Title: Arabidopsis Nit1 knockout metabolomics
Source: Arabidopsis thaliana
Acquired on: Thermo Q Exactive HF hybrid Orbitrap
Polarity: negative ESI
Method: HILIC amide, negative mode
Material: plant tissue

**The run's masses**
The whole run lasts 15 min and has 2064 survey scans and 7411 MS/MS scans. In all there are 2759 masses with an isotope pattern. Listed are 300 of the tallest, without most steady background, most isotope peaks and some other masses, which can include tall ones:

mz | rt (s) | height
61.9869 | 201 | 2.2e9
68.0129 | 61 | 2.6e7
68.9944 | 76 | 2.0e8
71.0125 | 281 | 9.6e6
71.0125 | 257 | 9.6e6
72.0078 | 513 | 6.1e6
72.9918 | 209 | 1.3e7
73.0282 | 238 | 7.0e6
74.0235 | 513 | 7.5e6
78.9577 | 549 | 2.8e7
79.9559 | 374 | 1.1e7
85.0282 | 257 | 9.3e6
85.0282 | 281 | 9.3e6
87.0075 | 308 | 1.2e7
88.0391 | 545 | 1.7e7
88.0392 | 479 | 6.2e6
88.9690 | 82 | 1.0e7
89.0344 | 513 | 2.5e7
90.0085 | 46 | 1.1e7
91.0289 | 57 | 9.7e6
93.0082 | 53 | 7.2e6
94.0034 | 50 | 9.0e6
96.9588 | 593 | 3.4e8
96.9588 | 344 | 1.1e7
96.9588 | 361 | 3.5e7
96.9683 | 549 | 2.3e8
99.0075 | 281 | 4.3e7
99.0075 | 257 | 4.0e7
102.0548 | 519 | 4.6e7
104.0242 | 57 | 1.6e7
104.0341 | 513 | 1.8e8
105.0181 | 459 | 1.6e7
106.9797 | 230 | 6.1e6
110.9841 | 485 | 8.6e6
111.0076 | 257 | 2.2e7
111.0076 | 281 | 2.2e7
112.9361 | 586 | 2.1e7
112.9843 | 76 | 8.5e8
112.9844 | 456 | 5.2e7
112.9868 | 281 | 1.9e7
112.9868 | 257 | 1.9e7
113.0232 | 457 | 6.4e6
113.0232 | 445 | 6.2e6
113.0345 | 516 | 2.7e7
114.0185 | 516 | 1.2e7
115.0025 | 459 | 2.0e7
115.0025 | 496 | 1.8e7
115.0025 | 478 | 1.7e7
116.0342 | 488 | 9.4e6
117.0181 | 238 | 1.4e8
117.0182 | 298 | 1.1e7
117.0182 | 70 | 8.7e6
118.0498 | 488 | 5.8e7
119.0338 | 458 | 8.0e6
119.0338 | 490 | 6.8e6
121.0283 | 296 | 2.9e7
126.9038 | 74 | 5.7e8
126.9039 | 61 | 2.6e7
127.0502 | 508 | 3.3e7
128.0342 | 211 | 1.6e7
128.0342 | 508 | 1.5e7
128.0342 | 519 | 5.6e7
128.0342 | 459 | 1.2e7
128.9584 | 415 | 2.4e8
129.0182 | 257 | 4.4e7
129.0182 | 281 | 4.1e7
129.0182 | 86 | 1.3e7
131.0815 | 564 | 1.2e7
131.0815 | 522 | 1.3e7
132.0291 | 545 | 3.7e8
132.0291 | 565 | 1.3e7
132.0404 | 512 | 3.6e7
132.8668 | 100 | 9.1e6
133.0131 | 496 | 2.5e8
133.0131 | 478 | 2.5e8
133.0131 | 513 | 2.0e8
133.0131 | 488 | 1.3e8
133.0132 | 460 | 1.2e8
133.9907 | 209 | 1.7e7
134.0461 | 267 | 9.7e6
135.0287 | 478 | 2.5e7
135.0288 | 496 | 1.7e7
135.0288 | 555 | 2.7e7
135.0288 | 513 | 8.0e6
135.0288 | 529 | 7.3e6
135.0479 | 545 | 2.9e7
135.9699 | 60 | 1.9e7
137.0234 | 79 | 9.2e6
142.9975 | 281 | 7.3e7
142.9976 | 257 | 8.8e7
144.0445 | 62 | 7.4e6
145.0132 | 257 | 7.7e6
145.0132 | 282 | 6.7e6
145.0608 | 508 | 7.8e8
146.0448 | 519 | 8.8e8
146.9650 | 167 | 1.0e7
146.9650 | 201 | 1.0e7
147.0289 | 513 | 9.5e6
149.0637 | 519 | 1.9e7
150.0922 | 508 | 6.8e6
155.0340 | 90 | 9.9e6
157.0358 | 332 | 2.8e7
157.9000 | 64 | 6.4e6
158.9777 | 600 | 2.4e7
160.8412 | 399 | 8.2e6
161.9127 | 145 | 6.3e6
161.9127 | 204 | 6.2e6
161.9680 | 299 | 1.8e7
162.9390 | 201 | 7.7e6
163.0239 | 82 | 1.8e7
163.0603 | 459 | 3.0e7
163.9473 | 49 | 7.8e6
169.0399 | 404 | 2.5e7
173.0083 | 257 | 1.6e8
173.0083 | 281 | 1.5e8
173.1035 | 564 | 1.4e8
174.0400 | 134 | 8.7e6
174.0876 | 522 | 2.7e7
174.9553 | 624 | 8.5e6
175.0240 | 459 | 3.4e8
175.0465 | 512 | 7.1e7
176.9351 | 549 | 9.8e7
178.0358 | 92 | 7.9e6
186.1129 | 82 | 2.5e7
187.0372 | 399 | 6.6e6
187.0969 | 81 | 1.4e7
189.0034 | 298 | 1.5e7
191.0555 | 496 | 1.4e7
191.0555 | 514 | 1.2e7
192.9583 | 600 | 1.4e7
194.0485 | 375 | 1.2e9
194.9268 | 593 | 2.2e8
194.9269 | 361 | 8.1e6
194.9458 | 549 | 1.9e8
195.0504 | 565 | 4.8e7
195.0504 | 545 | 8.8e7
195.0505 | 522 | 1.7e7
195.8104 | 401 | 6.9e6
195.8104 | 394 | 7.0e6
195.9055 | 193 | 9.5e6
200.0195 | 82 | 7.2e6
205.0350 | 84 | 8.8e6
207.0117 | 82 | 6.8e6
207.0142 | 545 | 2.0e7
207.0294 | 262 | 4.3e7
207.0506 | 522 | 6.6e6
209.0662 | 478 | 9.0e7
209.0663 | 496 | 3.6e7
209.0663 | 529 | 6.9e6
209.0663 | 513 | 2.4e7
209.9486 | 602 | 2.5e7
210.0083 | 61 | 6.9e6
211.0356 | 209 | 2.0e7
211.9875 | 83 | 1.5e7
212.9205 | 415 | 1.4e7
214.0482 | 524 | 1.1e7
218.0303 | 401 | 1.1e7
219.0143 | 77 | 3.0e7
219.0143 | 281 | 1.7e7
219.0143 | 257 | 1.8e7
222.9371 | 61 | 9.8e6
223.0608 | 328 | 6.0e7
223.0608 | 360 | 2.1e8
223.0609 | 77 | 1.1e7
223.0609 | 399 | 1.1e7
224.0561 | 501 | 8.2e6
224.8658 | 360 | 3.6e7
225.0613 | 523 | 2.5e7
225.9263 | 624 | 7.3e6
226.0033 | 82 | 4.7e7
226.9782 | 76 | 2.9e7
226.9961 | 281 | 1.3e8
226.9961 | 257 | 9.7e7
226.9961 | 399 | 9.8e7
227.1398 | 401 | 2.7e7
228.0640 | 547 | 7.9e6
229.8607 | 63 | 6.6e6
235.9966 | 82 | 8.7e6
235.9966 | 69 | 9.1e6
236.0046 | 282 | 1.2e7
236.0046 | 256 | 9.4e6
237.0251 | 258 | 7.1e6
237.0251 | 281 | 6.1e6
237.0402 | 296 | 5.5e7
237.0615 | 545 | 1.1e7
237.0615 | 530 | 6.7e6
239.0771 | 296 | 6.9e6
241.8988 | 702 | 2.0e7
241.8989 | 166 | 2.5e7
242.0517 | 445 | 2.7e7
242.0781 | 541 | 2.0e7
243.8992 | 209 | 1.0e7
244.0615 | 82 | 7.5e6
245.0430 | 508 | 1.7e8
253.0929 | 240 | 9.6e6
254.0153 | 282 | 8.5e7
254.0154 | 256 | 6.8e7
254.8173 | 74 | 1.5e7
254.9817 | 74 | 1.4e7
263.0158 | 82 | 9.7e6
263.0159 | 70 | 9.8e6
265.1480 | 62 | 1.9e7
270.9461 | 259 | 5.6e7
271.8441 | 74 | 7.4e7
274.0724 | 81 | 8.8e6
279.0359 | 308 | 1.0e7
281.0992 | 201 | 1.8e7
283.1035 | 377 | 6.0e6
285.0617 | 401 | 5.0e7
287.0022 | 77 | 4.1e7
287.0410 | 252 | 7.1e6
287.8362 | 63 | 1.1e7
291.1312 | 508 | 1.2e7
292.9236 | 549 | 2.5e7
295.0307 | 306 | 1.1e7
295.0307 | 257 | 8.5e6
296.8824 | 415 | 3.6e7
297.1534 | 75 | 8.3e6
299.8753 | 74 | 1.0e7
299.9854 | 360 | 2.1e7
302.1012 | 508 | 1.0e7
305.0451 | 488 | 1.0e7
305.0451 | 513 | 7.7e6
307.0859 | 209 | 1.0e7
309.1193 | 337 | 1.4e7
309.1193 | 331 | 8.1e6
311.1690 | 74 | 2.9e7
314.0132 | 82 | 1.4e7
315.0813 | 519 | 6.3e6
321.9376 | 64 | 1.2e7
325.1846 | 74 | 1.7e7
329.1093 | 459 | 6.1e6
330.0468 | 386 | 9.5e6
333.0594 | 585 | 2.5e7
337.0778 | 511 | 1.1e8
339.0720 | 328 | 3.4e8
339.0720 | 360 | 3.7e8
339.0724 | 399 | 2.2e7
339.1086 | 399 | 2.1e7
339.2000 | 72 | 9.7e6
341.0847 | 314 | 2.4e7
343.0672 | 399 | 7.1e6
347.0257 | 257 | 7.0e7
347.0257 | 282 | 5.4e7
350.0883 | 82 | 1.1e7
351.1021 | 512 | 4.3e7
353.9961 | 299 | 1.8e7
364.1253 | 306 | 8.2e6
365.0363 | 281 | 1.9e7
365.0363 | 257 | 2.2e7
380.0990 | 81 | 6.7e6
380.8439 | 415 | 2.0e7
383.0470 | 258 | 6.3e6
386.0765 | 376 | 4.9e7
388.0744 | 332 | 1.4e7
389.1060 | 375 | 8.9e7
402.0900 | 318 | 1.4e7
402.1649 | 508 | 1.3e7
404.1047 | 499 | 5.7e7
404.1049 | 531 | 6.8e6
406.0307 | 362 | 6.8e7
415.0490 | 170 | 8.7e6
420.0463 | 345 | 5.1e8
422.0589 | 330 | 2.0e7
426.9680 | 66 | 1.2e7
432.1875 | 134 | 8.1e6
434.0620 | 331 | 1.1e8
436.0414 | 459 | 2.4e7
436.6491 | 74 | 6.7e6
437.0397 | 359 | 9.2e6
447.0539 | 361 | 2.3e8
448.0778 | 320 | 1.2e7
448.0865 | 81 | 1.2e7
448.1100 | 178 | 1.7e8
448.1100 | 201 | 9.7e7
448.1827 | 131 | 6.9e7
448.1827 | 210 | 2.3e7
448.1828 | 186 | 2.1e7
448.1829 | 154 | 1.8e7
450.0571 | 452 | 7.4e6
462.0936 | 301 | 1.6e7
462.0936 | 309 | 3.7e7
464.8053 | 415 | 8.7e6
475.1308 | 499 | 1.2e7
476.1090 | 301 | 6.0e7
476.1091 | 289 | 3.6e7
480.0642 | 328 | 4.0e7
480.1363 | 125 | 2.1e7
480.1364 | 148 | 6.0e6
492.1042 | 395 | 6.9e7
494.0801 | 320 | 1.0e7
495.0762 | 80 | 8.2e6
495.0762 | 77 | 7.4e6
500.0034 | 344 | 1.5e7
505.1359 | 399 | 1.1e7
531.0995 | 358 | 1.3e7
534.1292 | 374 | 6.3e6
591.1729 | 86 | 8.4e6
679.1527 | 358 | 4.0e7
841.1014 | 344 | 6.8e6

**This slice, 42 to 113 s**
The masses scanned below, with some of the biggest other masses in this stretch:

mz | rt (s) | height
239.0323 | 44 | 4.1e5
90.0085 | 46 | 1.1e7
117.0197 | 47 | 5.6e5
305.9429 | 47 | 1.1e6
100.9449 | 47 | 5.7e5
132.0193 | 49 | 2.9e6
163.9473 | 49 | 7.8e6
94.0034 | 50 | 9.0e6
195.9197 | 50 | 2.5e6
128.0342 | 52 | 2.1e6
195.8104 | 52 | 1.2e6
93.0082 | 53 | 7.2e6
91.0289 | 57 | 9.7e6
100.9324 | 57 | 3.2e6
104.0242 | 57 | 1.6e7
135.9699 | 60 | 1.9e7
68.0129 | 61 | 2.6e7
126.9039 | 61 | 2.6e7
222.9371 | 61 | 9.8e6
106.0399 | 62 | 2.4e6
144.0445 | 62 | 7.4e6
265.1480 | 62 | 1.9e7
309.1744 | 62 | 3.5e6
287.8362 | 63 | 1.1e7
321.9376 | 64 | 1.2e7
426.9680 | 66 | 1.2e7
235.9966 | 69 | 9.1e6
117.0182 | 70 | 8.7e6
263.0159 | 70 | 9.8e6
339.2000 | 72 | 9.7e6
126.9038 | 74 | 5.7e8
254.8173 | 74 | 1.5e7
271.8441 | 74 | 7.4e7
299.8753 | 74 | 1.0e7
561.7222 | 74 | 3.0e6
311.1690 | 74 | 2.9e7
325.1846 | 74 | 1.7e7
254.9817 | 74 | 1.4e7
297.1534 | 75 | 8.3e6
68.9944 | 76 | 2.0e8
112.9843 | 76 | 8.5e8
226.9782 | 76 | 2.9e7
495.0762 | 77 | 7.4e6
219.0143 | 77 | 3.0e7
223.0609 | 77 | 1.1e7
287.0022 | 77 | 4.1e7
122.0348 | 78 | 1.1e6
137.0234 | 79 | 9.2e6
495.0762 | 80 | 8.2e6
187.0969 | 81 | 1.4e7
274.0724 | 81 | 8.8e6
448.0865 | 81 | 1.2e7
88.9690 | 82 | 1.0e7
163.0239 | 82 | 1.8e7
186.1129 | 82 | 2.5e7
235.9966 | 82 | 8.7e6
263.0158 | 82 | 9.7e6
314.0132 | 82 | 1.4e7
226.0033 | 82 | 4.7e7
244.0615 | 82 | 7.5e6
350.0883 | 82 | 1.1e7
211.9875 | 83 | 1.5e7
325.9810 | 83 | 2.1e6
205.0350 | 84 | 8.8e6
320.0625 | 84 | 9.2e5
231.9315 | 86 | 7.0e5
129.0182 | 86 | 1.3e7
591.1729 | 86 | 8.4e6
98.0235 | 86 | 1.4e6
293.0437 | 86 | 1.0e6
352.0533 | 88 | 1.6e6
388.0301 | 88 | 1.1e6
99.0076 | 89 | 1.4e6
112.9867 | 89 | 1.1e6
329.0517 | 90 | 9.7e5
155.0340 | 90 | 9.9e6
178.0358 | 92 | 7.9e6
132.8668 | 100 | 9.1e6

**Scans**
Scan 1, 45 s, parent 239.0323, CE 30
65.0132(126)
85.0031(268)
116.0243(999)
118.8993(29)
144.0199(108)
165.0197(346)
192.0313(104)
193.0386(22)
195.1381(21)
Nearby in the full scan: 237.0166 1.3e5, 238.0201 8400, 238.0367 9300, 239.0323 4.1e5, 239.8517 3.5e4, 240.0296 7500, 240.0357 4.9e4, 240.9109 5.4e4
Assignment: Formula candidates: C9H8ClN4O2-, score 0.10.

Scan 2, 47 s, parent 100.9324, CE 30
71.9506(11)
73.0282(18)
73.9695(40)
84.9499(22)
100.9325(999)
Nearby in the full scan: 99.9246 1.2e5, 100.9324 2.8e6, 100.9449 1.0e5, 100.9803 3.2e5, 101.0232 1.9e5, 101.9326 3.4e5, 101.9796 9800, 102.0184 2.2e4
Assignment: Reads as inorganic or metal-containing ion.

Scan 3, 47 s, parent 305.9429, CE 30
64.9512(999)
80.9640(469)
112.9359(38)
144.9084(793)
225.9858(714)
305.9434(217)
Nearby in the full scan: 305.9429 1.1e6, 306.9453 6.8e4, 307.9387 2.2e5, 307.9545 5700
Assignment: Reads as inorganic or metal-containing ion.

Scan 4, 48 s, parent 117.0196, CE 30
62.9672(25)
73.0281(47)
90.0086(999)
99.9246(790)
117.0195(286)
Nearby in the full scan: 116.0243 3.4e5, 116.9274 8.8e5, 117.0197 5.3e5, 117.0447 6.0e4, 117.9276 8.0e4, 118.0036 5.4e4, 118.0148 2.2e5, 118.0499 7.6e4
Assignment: Reads as inorganic or metal-containing ion. The spectrum may be mixed.

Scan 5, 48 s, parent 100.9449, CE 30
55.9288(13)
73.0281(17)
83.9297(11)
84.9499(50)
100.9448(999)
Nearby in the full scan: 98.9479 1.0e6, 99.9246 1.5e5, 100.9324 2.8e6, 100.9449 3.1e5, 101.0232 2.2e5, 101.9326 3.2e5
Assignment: Reads as inorganic or metal-containing ion. The spectrum may be mixed.

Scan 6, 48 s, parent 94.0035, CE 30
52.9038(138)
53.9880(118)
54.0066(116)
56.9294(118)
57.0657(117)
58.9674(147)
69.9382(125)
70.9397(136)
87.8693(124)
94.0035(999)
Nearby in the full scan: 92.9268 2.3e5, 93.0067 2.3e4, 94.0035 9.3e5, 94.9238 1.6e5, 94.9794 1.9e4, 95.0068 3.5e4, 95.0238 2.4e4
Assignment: Reads as inorganic or metal-containing ion.

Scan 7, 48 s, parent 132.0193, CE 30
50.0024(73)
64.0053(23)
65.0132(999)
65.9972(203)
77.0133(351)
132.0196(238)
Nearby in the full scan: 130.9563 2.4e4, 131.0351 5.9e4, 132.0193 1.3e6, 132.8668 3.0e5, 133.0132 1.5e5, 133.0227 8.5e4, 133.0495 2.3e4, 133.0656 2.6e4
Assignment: Ion formula probably C6H2N3O-.
Annotated peaks:
- 50.0024 C3N- loss of C3H2N2O
- 65.0132 C3HN2- loss of C3HNO
- 65.9972 C3NO- loss of C3H2N2
- 77.0133 C4HN2- loss of C2HNO
- 132.0196 C6H2N3O- precursor

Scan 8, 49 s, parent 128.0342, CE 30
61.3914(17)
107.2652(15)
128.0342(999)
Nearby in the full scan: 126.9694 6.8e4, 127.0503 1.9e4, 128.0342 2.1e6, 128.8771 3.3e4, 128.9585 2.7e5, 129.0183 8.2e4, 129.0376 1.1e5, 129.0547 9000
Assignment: Ion formula probably C5H6NO3-. This scan alone may not settle the call.

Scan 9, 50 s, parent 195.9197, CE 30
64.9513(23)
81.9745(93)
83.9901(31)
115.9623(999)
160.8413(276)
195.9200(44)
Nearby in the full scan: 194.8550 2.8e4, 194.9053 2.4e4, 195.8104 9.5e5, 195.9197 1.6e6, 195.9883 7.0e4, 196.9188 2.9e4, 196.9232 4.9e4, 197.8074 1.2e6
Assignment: Reads as inorganic or metal-containing ion.

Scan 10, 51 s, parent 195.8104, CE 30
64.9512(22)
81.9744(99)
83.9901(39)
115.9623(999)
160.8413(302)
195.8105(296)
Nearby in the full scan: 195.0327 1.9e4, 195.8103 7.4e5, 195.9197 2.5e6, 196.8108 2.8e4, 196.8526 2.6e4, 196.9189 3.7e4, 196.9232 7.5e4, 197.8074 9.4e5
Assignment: Reads as inorganic or metal-containing ion. The spectrum may be mixed.

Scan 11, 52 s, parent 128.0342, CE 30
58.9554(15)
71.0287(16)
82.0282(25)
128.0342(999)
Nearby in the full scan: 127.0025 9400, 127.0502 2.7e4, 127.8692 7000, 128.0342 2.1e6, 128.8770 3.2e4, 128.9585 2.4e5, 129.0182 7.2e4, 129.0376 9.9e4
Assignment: Ion formula probably C5H6NO3-.

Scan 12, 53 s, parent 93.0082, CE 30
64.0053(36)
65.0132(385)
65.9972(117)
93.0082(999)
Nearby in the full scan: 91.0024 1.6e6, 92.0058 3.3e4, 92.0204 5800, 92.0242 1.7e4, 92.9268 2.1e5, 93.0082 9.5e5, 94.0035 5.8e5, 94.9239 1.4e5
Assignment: [M-H]- of C4H2N2O; best candidate, uncertain: 2-(hydroxymethylidene)propanedinitrile, N#CC(C#N)=CO.
Annotated peaks:
- 65.0132 C3HN2- loss of CO
- 65.9972 C3NO- loss of HCN
- 93.0082 C4HN2O- precursor
Possible structures for C4H2N2O [M-H]- (probability):
- 0.52 2-(hydroxymethylidene)propanedinitrile, N#CC(C#N)=CO
- 0.48 something else

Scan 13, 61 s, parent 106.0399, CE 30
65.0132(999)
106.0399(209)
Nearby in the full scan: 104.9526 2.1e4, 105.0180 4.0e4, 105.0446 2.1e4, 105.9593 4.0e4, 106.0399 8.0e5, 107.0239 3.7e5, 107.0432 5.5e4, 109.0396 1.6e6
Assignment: C5H4N3-; most likely C5H5N3 as [M-H]-. No structure assigned. This scan alone may not settle the call.
Annotated peaks:
- 65.0132 C3HN2- loss of C2H3N
- 106.0399 C5H4N3- precursor

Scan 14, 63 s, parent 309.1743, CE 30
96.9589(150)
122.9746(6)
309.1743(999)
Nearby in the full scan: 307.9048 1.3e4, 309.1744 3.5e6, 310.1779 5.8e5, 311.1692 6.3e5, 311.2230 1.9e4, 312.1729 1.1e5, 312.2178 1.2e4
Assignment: [M-H]- of C14H30O5S; probably C12-ae1s (tentative), CCCCCCCCCCCCOCCOS(=O)(=O)O or a near isomer.
Annotated peaks:
- 96.9589 HO4S-
- 309.1743 C14H29O5S- precursor

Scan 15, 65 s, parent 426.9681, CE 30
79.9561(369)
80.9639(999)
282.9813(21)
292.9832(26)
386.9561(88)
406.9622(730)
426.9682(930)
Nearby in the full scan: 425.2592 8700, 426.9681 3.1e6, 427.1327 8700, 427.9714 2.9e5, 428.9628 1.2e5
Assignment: Reads as inorganic or metal-containing ion.

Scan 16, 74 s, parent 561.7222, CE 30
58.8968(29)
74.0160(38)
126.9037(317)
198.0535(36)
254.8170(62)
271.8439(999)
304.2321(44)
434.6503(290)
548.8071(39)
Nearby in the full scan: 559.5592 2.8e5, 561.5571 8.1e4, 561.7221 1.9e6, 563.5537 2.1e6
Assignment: Reads as inorganic or metal-containing ion.

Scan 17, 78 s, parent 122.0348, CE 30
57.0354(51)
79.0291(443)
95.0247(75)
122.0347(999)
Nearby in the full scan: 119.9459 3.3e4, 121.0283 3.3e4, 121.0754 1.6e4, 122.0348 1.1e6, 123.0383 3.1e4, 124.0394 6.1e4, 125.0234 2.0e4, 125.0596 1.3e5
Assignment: Ion formula probably C5H4N3O-.
Annotated peaks:
- 79.0291 C4H3N2- loss of HNCO
- 95.0247 C4H3N2O- loss of HCN
- 122.0347 C5H4N3O- precursor
Possible structures for C5H5N3O [M-H]- (probability):
- 0.30 Pyrazinamide, NC(=O)c1cnccn1
- 0.70 something else

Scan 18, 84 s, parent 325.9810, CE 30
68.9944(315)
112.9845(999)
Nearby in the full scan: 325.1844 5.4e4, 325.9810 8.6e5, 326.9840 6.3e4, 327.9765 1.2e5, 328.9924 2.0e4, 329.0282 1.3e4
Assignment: Reads as inorganic or metal-containing ion.

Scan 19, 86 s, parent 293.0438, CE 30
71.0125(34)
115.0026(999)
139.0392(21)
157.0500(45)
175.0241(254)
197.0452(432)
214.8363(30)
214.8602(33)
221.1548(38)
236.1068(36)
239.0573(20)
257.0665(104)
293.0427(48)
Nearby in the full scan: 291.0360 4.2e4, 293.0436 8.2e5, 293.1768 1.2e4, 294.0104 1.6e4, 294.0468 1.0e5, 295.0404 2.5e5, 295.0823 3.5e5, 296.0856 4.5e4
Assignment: Formula candidates: C10H14O8P-, score 0.60; C11H14ClO7-, score 0.25; C12H10ClN4O3-, score 0.10. The first would be C10H15O8P as [M-H]-. Under C10H14O8P-: assigned ions: 197.0452 C9H9O5-, 157.0500 C7H9O4-, 115.0026 C4H3O4-.

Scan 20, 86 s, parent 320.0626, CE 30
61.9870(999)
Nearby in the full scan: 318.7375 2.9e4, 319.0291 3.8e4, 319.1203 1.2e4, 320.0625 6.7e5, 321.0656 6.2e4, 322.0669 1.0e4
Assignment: Ion formula probably C11H14NO10-. This scan alone may not settle the call.

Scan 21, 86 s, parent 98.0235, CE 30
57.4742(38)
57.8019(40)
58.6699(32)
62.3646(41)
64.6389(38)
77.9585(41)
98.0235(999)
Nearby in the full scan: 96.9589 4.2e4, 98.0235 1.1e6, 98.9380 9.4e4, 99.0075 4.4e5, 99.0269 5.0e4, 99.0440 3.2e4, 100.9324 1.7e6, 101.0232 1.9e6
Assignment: Ion formula probably C4H4NO2-. Possibly formed in the source.

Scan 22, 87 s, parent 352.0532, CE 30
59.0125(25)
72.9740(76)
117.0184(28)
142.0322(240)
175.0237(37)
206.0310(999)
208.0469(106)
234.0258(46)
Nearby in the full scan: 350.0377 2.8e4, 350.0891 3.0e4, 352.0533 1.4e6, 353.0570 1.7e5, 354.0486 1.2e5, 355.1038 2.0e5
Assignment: Formula candidates: C12H18NO7S2-, score 0.39.

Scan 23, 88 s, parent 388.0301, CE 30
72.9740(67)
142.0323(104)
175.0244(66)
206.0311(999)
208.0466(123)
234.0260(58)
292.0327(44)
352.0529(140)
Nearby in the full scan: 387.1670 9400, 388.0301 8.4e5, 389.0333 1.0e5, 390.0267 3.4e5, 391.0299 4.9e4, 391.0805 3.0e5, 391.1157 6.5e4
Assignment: Formula candidates: C12H19ClNO7S2-, score 0.22. Precursor loses HCl to 352.0529.

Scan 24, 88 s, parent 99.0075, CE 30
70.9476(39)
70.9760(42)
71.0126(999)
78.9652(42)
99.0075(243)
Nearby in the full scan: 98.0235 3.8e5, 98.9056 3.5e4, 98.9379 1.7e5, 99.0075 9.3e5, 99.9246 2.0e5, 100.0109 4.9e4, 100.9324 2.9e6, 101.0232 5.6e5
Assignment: Composition C4H3O3-; not identified further. This scan alone may not settle the call.
Annotated peaks:
- 71.0126 C3H3O2- loss of CO
- 99.0075 C4H3O3- precursor

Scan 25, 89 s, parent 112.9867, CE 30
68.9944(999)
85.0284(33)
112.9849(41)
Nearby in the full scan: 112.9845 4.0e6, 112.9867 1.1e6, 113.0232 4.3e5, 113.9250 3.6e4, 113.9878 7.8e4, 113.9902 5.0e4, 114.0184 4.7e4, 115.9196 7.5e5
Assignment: Tentatively Trifluoroacetic acid, O=C(O)C(F)(F)F or a related isomer (C2HF3O2, [M-H]-). Likely class: Carboxylic acids and derivatives.
Annotated peaks:
- 68.9944 CF3- loss of CO2
- 112.9849 C2F3O2- precursor
Possible structures for C2HF3O2 [M-H]- (probability):
- 0.49 Trifluoroacetic acid, O=C(O)C(F)(F)F
- 0.51 something else

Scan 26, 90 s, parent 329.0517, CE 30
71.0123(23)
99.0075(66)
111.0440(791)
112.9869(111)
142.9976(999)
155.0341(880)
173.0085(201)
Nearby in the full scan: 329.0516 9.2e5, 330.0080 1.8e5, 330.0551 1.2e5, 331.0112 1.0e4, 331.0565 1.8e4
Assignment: Ion formula probably C13H13O10-.
Annotated peaks:
- 99.0075 C4H3O3-
- 111.0440 C6H7O2-
- 112.9869 C4HO4-
- 142.9976 C5H3O5- loss of C8H10O5
- 155.0341 C7H7O4- loss of C6H6O6
- 173.0085 C6H5O6- loss of C7H8O4

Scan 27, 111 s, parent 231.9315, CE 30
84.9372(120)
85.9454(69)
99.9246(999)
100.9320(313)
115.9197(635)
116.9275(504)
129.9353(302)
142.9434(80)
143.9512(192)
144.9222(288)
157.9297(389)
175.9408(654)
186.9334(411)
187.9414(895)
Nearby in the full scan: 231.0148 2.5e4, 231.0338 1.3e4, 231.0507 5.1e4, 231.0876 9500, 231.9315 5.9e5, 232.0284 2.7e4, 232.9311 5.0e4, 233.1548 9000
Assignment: Reads as inorganic or metal-containing ion.

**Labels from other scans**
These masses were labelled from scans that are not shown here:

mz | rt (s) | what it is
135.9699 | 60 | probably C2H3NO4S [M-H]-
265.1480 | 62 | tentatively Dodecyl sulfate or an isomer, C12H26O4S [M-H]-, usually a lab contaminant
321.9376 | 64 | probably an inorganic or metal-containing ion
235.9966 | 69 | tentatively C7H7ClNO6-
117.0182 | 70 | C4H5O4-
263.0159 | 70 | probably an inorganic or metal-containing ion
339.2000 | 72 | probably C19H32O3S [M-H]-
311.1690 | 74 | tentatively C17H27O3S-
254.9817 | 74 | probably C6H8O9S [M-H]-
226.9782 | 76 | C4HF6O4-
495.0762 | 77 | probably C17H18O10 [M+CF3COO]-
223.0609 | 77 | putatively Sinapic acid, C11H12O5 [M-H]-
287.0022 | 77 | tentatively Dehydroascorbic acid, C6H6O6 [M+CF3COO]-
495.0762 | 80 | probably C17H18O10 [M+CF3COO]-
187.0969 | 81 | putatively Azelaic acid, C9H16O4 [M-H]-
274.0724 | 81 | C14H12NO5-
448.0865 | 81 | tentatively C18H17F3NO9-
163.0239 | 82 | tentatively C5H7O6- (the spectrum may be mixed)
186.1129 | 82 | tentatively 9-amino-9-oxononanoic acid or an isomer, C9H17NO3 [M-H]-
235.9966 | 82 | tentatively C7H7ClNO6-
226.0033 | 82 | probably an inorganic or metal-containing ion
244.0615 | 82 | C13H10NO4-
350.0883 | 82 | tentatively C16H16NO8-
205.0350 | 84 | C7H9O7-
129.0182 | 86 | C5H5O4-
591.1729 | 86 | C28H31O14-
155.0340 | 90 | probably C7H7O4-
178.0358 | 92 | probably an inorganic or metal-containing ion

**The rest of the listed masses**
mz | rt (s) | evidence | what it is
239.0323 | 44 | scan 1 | unassigned
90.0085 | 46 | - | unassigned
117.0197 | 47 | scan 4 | probably an inorganic or metal-containing ion
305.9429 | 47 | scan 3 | probably an inorganic or metal-containing ion
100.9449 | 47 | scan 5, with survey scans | probably an isotope peak of 98.9479
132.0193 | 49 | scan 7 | tentatively C6H2N3O-
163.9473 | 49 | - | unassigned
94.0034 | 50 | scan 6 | probably an inorganic or metal-containing ion
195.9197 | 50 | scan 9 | probably an inorganic or metal-containing ion
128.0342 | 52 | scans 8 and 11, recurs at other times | tentatively C5H6NO3- (perhaps background, or a peak's tail)
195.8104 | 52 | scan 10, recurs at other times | probably an inorganic or metal-containing ion (perhaps background, or a peak's tail)
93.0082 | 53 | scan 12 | tentatively 2-(hydroxymethylidene)propanedinitrile, C4H2N2O [M-H]-
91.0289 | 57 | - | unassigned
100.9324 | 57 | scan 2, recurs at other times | probably an inorganic or metal-containing ion (perhaps background, or a peak's tail)
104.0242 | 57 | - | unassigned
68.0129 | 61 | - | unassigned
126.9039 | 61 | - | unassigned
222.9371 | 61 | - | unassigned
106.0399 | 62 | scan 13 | probably C5H5N3 [M-H]-
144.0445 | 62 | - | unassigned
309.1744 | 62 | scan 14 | likely C12-ae1s (tentative) or an isomer, C14H30O5S [M-H]-, usually a lab contaminant
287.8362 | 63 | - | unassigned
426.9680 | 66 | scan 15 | probably an inorganic or metal-containing ion
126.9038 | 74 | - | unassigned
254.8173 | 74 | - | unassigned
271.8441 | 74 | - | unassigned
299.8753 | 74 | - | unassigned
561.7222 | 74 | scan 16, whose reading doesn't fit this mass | unassigned
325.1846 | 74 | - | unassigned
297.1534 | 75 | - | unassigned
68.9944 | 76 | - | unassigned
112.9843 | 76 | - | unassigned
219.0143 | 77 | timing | probably [M+HCOO]- of the molecule that gives 287.0022 (tentatively Dehydroascorbic acid)
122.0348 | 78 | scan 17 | tentatively C5H4N3O-
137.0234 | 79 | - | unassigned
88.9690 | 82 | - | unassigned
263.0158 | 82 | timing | probably [M+NO3]- of the molecule that gives 235.9966 (tentatively C7H7NO6)
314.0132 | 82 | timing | probably [M+CF3COO]- of the molecule that gives 235.9966 (tentatively C7H7NO6)
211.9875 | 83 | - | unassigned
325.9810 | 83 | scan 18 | probably an inorganic or metal-containing ion
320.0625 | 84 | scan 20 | tentatively C11H14NO10-
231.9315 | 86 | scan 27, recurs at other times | probably an inorganic or metal-containing ion (perhaps background, or a peak's tail)
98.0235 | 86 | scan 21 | tentatively C4H4NO2-
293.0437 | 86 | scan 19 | unassigned
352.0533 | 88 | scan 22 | unassigned
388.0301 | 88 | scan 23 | unassigned
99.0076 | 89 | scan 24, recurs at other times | probably C4H3O3- (perhaps background, or a peak's tail)
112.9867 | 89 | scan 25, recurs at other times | tentatively Trifluoroacetic acid or an isomer, C2HF3O2 [M-H]-, usually a lab contaminant (perhaps background, or a peak's tail)
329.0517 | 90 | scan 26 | tentatively C13H13O10-
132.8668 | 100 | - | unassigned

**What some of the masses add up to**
- At 77 s, 2 masses probably come from one molecule, tentatively Dehydroascorbic acid (C6H6O6): 287.0022 [M+CF3COO]- and 219.0143 [M+HCOO]-.
- At 82 s, 3 masses probably come from one molecule, C7H7NO6: 235.9966 [M+Cl]-, 263.0158 [M+NO3]- and 314.0132 [M+CF3COO]-.